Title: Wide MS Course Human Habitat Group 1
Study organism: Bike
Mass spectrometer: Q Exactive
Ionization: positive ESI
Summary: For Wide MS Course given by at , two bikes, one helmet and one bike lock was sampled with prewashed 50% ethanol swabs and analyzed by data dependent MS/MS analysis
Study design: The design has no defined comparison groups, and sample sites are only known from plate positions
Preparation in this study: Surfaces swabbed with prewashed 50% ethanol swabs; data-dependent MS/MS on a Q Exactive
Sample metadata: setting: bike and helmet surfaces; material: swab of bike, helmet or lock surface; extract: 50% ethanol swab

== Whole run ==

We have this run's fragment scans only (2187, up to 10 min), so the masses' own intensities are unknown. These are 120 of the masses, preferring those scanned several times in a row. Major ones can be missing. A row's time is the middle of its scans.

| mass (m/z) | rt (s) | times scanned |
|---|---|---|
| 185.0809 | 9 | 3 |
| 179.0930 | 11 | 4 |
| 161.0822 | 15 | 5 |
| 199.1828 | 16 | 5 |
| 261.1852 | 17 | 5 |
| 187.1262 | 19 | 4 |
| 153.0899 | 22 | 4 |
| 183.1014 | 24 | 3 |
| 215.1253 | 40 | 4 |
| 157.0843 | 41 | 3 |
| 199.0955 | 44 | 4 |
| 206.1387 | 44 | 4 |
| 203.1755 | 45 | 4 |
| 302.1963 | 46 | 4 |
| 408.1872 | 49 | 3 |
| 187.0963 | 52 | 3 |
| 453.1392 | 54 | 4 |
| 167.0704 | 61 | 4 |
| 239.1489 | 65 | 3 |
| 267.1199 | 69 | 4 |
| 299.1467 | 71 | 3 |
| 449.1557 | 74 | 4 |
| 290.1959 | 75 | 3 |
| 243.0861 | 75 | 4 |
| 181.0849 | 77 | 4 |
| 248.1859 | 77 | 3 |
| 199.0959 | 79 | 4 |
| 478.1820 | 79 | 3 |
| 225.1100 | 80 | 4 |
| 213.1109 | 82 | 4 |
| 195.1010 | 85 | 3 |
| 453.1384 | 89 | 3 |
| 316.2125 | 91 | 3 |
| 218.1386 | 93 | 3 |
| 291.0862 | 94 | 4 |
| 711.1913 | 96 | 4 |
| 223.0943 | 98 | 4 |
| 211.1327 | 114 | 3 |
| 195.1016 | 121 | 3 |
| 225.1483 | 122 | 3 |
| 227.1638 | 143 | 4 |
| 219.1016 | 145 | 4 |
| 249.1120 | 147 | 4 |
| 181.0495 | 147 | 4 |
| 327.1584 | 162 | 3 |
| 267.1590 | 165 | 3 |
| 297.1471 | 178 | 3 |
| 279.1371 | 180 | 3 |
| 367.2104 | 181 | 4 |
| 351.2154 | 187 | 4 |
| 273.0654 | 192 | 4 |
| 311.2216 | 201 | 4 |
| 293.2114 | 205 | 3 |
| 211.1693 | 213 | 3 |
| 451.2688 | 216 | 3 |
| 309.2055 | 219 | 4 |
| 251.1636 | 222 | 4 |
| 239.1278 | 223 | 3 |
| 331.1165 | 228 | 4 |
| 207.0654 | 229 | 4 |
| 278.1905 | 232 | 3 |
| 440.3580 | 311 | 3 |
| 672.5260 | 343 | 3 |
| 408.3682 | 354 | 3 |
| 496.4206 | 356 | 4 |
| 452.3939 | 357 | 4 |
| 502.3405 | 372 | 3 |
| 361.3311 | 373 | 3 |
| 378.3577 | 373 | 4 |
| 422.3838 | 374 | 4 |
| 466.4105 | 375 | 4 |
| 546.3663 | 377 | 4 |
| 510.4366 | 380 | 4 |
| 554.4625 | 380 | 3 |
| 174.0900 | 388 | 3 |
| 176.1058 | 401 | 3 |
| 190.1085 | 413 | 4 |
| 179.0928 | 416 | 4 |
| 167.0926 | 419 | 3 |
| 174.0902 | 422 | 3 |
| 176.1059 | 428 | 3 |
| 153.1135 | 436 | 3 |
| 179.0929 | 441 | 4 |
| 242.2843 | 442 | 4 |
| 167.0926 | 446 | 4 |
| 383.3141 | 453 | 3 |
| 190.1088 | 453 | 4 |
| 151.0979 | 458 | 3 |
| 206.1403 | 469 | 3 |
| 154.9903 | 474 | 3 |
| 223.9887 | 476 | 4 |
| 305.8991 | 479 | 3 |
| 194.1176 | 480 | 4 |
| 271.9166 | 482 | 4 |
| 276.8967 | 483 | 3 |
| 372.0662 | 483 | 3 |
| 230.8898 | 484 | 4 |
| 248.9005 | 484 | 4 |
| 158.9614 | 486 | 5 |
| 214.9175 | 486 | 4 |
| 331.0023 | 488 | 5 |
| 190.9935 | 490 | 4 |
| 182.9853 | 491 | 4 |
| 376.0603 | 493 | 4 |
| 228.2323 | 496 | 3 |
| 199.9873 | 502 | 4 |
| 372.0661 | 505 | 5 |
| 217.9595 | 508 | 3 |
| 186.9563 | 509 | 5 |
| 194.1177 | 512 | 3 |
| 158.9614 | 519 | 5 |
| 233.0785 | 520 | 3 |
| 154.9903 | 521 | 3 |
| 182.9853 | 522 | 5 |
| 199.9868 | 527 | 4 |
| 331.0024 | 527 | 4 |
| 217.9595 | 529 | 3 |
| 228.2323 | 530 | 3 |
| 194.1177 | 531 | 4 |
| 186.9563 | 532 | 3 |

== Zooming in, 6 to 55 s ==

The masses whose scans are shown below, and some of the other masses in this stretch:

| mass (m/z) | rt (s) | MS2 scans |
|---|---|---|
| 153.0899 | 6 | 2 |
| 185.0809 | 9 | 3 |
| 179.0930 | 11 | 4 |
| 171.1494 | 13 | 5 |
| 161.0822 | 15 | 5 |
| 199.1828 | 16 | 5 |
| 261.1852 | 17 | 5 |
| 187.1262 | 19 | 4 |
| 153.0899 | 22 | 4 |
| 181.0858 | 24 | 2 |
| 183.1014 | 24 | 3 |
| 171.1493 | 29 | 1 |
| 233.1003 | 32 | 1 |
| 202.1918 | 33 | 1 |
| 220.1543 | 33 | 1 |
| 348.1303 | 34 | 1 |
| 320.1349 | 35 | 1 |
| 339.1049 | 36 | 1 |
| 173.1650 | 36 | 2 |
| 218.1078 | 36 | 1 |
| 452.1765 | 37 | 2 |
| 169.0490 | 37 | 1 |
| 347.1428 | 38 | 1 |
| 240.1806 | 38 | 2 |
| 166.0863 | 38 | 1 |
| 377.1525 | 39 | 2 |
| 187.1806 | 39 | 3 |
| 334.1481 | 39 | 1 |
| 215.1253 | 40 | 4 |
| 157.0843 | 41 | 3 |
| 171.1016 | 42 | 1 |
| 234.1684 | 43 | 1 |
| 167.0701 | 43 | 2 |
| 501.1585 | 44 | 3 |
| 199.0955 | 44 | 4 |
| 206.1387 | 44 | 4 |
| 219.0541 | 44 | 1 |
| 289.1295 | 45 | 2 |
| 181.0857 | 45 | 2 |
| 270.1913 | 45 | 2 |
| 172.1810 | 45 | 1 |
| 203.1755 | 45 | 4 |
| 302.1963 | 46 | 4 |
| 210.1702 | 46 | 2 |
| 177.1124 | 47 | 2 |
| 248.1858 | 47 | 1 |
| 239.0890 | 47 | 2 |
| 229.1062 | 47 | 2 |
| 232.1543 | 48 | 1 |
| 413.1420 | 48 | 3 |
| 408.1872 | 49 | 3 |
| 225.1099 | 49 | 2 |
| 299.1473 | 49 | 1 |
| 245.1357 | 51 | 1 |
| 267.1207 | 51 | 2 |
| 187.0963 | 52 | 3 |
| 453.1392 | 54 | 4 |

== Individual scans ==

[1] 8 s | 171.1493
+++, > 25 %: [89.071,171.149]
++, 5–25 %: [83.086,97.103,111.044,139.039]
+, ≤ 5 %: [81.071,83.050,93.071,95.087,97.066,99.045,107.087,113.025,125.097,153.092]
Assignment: Ion C9H19N2O+, likely [M+H]+ of C9H18N2O; structure open.
Candidates for C9H18N2O [M+H]+, with the chance of each: 3-Cyclohexyl-1,1-dimethylurea, CN(C)C(=O)NC1CCCCC1, p=0.25 | 1-Cyclohexyl-3-ethylurea, CCNC(=O)NC1CCCCC1, p=0.05 | something else, p=0.70
Fragment ions: 83.086 C6H11+ | 89.071 C3H9N2O+ | 95.087 C7H11+ | 97.066 C6H9O+ | 171.149 precursor

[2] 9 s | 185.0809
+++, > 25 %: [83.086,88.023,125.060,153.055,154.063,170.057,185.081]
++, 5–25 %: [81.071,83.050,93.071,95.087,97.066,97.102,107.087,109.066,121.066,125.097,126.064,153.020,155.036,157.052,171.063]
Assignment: Ion C9H13O4+, likely [M+H]+ of C9H12O4; structure open. Class: Phenols.
Fragment ions: 83.086 C6H11+ | 93.071 C7H9+ | 125.060 C7H9O2+ | 153.055 C8H9O3+ | 154.063 C8H10O3+• | 170.057 C8H10O4+• | 185.081 precursor

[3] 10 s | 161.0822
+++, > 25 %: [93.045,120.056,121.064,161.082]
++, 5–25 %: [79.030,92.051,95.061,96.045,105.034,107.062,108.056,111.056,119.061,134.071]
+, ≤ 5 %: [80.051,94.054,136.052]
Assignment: The ion is C8H9N4+.
Fragment ions: 93.045 C5H5N2+ | 95.061 C5H7N2+ | 108.056 C5H6N3+ | 119.061 C7H7N2+ | 120.056 C6H6N3+ | 121.064 C6H7N3+• | 134.071 C7H8N3+ | 161.082 precursor

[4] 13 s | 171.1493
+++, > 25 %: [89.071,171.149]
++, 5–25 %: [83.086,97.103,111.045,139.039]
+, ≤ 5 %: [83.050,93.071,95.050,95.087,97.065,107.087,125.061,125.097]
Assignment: Ion C9H19N2O+, likely [M+H]+ of C9H18N2O; structure open.
Candidates for C9H18N2O [M+H]+, with the chance of each: 3-Cyclohexyl-1,1-dimethylurea, CN(C)C(=O)NC1CCCCC1, p=0.25 | 1-Cyclohexyl-3-ethylurea, CCNC(=O)NC1CCCCC1, p=0.05 | something else, p=0.70
Fragment ions: 83.086 C6H11+ | 89.071 C3H9N2O+ | 171.149 precursor

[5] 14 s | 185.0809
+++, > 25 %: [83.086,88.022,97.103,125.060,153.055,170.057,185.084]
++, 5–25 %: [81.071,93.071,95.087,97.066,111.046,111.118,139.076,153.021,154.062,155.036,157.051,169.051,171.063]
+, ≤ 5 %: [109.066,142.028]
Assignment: Ion C9H13O4+, likely [M+H]+ of C9H12O4; structure open. Class: Phenols.
Fragment ions: 81.071 C6H9+ | 83.086 C6H11+ | 125.060 C7H9O2+ | 139.076 C8H11O2+ | 153.055 C8H9O3+ | 154.062 C8H10O3+• | 170.057 C8H10O4+•

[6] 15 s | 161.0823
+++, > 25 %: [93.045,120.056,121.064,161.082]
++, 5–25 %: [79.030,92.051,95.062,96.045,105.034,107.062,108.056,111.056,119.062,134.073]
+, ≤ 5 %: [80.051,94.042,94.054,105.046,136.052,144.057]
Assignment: The ion is C8H9N4+.
Fragment ions: 79.030 C4H3N2+ | 93.045 C5H5N2+ | 108.056 C5H6N3+ | 120.056 C6H6N3+ | 121.064 C6H7N3+• | 161.082 precursor

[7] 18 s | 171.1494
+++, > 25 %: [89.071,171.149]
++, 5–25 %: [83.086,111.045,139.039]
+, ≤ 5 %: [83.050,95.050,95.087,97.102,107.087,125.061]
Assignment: Ion C9H19N2O+, likely [M+H]+ of C9H18N2O; structure open.
Candidates for C9H18N2O [M+H]+, with the chance of each: 3-Cyclohexyl-1,1-dimethylurea, CN(C)C(=O)NC1CCCCC1, p=0.25 | 1-Cyclohexyl-3-ethylurea, CCNC(=O)NC1CCCCC1, p=0.05 | something else, p=0.70
Fragment ions: 83.086 C6H11+ | 89.071 C3H9N2O+ | 171.149 precursor

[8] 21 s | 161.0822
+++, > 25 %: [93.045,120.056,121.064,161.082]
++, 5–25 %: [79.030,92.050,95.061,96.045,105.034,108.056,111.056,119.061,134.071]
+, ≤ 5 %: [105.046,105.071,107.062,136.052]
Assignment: The ion is C8H9N4+.
Fragment ions: 92.050 C6H6N+ | 93.045 C5H5N2+ | 95.061 C5H7N2+ | 108.056 C5H6N3+ | 119.061 C7H7N2+ | 120.056 C6H6N3+ | 121.064 C6H7N3+• | 134.071 C7H8N3+ | 161.082 precursor

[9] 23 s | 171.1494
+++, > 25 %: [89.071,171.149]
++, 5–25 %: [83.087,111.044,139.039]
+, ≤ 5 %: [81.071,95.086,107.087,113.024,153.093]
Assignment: Ion C9H19N2O+, likely [M+H]+ of C9H18N2O; structure open.
Candidates for C9H18N2O [M+H]+, with the chance of each: 3-Cyclohexyl-1,1-dimethylurea, CN(C)C(=O)NC1CCCCC1, p=0.25 | 1-Cyclohexyl-3-ethylurea, CCNC(=O)NC1CCCCC1, p=0.05 | something else, p=0.70
Fragment ions: 89.071 C3H9N2O+ | 171.149 precursor

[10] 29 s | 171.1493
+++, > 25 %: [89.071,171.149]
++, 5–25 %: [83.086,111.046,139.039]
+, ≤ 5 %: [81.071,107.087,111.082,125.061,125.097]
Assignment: Ion C9H19N2O+, likely [M+H]+ of C9H18N2O; structure open.
Candidates for C9H18N2O [M+H]+, with the chance of each: 3-Cyclohexyl-1,1-dimethylurea, CN(C)C(=O)NC1CCCCC1, p=0.25 | 1-Cyclohexyl-3-ethylurea, CCNC(=O)NC1CCCCC1, p=0.05 | something else, p=0.70
Fragment ions: 83.086 C6H11+ | 89.071 C3H9N2O+ | 171.149 precursor

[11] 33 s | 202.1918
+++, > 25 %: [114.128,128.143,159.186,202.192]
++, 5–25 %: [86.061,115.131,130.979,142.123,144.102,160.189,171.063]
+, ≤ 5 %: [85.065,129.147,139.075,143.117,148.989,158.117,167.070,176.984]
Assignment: Precursor loses HNCO to 159.186. Fragments with one fitting formula: 159.186 C9H23N2+, 142.123 C8H16NO+, 128.143 C8H18N+, 114.128 C7H16N+, 86.061 C4H8NO+. Candidate ion formulas, none certain: C10H24N3O+ 0.33. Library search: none.

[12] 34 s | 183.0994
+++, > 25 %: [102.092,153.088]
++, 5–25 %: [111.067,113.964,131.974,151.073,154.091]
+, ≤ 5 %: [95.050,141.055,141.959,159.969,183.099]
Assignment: Ion C6H11N6O+, likely [M+H]+ of C6H10N6O; structure open.
Fragment ions: 111.067 C4H7N4+ | 183.099 precursor

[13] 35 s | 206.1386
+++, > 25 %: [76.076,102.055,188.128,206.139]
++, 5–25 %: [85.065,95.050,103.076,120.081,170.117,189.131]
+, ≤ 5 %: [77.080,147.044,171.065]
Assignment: Tentative: Dexpanthenol (C9H19NO4, [M+H]+), CC(C)(CO)C(O)C(=O)NCCCO, or a close isomer.
Fragment ions: 76.076 C3H10NO+ | 85.065 C5H9O+ | 95.050 C6H7O+ | 102.055 C4H8NO2+ | 103.076 C5H11O2+ | 170.117 C9H16NO2+ | 188.128 C9H18NO3+ | 206.139 precursor

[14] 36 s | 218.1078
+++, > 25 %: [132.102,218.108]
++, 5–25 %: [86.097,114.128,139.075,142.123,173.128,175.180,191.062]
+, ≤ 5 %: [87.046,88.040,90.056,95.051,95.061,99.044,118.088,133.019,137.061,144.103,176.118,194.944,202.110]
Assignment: Fragments with one fitting formula: 173.128 C8H17N2O2+, 142.123 C8H16NO+, 95.061 C5H7N2+, 86.097 C5H12N+. Often a marker: 86.097 (leucine or isoleucine immonium); isomers are possible. No confident formula. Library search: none.

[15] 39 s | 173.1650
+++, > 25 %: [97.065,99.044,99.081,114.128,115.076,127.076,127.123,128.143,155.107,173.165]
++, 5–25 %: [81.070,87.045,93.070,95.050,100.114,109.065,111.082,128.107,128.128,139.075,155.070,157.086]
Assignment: Ion C9H21N2O+, likely [M+H]+ of C9H20N2O; structure open.

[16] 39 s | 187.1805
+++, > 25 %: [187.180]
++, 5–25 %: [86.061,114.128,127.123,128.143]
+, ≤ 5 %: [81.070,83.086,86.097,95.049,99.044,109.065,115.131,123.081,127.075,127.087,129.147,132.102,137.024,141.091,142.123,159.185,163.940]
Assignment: Ion C10H23N2O+, likely [M+H]+ of C10H22N2O; structure open.
Fragment ions: 81.070 C6H9+ | 83.086 C6H11+ | 86.061 C4H8NO+ | 86.097 C5H12N+ | 114.128 C7H16N+ | 127.123 C7H15N2+ | 128.143 C8H18N+ | 142.123 C8H16NO+ | 159.185 C9H23N2+ | 187.180 precursor

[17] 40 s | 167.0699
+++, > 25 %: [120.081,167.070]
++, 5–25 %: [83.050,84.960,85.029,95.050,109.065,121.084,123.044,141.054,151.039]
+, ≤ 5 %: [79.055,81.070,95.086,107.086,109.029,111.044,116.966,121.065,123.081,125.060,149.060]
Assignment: Precursor loses C2H2O to 125.060, CO2 to 123.081, CH2O2 to 121.065, C3H2O3 to 81.070. Fragments with one fitting formula: 141.054 C7H9O3+, 125.060 C7H9O2+, 123.081 C8H11O+, 123.044 C7H7O2+, 121.065 C8H9O+, 111.044 C6H7O2+, 109.065 C7H9O+, 109.029 C6H5O2+, 107.086 C8H11+, 95.086 C7H11+, 95.050 C6H7O+, 85.029 C4H5O2+, 83.050 C5H7O+, 81.070 C6H9+, 79.055 C6H7+. No confident formula. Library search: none.

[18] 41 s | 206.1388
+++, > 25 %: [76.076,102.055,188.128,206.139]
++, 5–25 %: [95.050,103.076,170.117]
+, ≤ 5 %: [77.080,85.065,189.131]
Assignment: Dexpanthenol, C9H19NO4, [M+H]+, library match (level 2). SMILES CC(C)(CO)C(O)C(=O)NCCCO.
Fragment ions: 76.076 C3H10NO+ | 85.065 C5H9O+ | 95.050 C6H7O+ | 102.055 C4H8NO2+ (piece *C(=O)NCCCO) | 103.076 C5H11O2+ (piece *C(O)C(C)(C)CO) | 170.117 C9H16NO2+ | 188.128 C9H18NO3+ | 206.139 precursor

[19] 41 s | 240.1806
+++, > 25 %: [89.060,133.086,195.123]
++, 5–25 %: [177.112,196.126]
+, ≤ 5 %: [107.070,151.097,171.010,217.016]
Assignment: Likely 3,6,9,12-Tetraoxatetradecan-1-ol, CCOCCOCCOCCOCCO (C10H22O5, [M+NH4]+).
Candidates for C10H22O5 [M+NH4]+, with the chance of each: 3,6,9,12-Tetraoxatetradecan-1-ol, CCOCCOCCOCCOCCO, p=0.72 | something else, p=0.28
Fragment ions: 89.060 C4H9O2+ | 107.070 C4H11O3+ (piece *OCCOCCO) | 151.097 C6H15O4+ (piece *OCCOCCOCCO) | 177.112 C8H17O4+ | 195.123 C8H19O5+

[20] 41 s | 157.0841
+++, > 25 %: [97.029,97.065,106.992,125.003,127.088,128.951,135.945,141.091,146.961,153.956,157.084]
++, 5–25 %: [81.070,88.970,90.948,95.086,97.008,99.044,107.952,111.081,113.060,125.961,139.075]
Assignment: Tentative composition C6H14NaO3+. The call may need more than this one scan. Much of the strong signal is not assigned to this ion.

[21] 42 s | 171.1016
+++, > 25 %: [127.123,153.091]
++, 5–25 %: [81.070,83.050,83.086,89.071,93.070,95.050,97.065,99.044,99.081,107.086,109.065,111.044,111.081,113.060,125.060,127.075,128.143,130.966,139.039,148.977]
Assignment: Ion C9H15O3+, likely [M+H]+ of C9H14O3; structure open. Much of the strong signal is not assigned to this ion.

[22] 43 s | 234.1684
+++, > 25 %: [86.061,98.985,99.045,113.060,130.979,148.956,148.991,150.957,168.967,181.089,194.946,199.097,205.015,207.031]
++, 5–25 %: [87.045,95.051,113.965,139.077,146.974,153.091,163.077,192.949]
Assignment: No confident formula. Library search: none.

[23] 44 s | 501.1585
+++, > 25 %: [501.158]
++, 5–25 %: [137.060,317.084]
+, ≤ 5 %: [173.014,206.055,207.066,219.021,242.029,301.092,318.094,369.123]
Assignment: [M+Na]+ of C20H30O13; a weak lead is COc1cc(OC)c(OC2OC(COC3OCC(O)(CO)C3O)C(O)C(O)C2O)c(OC)c1 or something close to it. Class: Organooxygen compounds.
Fragment ions: 137.060 C8H9O2+ | 206.055 C9H11NaO4+• | 207.066 C11H11O4+ | 317.084 C11H18NaO9+ | 318.094 C13H18O9+• | 501.158 precursor

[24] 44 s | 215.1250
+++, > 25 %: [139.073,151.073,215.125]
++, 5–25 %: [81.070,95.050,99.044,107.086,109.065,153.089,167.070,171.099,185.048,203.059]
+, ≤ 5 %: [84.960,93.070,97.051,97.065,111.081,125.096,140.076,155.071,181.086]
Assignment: Ion C7H15N6O2+, likely [M+H]+ of C7H14N6O2; structure open. This scan alone may not settle the call.

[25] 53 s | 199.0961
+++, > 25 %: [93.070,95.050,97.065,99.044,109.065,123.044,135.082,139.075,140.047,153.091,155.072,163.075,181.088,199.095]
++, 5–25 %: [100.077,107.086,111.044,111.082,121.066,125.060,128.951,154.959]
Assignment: Ion C10H15O4+, likely [M+H]+ of C10H14O4; structure open.
Fragment ions: 93.070 C7H9+ | 95.050 C6H7O+ | 97.065 C6H9O+ | 99.044 C5H7O2+ | 107.086 C8H11+ | 109.065 C7H9O+ | 111.044 C6H7O2+ | 123.044 C7H7O2+ | 125.060 C7H9O2+ | 139.075 C8H11O2+ | 140.047 C7H8O3+• | 153.091 C9H13O2+ | 163.075 C10H11O2+ | 199.095 precursor

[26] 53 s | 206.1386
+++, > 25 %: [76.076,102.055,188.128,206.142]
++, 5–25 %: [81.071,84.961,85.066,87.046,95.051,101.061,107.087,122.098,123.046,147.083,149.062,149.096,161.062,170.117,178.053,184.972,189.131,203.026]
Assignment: Precursor loses H2O to 188.128, 2 H2O to 170.117. Candidate ion formulas, none certain: C9H20NO4+ 0.91. If right, neutral C9H19NO4, [M+H]+. Under C9H20NO4+: assigned product ions: 188.128 C9H18NO3+, 170.117 C9H16NO2+, 102.055 C4H8NO2+, 76.076 C3H10NO+. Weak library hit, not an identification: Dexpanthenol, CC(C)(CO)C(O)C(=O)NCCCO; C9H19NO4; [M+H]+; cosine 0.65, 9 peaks.

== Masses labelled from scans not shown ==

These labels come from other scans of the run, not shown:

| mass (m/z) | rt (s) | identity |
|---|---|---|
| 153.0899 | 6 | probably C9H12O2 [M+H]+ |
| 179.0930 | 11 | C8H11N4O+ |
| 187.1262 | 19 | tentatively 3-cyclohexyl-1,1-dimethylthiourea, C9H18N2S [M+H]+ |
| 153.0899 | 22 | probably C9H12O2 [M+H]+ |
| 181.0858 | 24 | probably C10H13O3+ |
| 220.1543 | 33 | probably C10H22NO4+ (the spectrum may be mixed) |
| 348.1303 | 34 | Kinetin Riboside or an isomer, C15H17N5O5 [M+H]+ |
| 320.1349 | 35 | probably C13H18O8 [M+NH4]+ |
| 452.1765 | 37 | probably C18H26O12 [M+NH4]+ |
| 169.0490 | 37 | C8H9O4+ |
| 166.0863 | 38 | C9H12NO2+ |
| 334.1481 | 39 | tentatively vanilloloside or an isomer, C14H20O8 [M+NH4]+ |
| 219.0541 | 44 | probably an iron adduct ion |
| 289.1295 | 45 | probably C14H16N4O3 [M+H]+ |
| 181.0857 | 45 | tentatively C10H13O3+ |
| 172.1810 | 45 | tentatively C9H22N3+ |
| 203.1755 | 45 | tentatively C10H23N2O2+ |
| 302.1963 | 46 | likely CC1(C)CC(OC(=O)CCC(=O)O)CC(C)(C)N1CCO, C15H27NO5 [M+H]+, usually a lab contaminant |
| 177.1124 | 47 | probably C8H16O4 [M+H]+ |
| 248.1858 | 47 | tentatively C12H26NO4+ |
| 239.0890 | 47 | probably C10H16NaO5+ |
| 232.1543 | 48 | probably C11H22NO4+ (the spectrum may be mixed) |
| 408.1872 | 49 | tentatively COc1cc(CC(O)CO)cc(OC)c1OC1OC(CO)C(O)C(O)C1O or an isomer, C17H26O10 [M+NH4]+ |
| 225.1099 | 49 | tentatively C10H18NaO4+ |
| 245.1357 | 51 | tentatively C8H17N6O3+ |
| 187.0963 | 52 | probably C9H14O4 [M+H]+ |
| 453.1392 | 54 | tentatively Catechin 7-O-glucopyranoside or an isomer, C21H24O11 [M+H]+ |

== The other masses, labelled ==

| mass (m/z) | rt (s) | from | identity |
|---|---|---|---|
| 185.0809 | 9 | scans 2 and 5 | probably C9H12O4 [M+H]+ |
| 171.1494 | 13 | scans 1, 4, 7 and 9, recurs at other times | probably C9H18N2O [M+H]+ (perhaps background, or a peak's tail) |
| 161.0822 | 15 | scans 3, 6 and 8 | C8H9N4+ |
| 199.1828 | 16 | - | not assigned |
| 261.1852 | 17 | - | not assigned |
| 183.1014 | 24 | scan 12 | probably C6H10N6O [M+H]+ |
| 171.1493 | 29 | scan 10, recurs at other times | probably C9H18N2O [M+H]+ (perhaps background, or a peak's tail) |
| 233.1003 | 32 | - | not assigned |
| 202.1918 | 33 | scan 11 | not assigned |
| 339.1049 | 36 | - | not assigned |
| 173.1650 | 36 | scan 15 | probably C9H20N2O [M+H]+ |
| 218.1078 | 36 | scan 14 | not assigned |
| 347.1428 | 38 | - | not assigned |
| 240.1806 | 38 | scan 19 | likely 3,6,9,12-Tetraoxatetradecan-1-ol, C10H22O5 [M+NH4]+, usually a lab contaminant |
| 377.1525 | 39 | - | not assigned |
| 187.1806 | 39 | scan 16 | probably C10H22N2O [M+H]+ |
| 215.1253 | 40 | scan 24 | probably C7H14N6O2 [M+H]+ |
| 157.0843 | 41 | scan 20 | tentatively C6H14NaO3+ (the spectrum may be mixed) |
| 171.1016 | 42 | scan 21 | probably C9H14O3 [M+H]+ (the spectrum may be mixed) |
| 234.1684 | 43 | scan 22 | not assigned |
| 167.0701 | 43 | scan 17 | not assigned |
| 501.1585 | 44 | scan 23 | tentatively COc1cc(OC)c(OC2OC(COC3OCC(O)(CO)C3O)C(O)C(O)C2O)c(OC)c1 or an isomer, C20H30O13 [M+Na]+ |
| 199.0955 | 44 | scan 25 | probably C10H14O4 [M+H]+ |
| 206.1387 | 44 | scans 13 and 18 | putatively Dexpanthenol, C9H19NO4 [M+H]+ |
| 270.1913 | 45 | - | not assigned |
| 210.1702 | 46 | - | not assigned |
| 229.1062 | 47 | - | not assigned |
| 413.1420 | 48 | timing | probably [M+Na]+ of the molecule that gives 408.1872 (tentatively COc1cc(CC(O)CO)cc(OC)c1OC1OC(CO)C(O)C(O)C1O or an isomer) |
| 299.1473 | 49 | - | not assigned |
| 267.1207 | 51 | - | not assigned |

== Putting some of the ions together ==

- At 49 s, 2 masses probably come from one molecule, tentatively COc1cc(CC(O)CO)cc(OC)c1OC1OC(CO)C(O)C(O)C1O or an isomer (C17H26O10): 408.1872 [M+NH4]+ and 413.1420 [M+Na]+.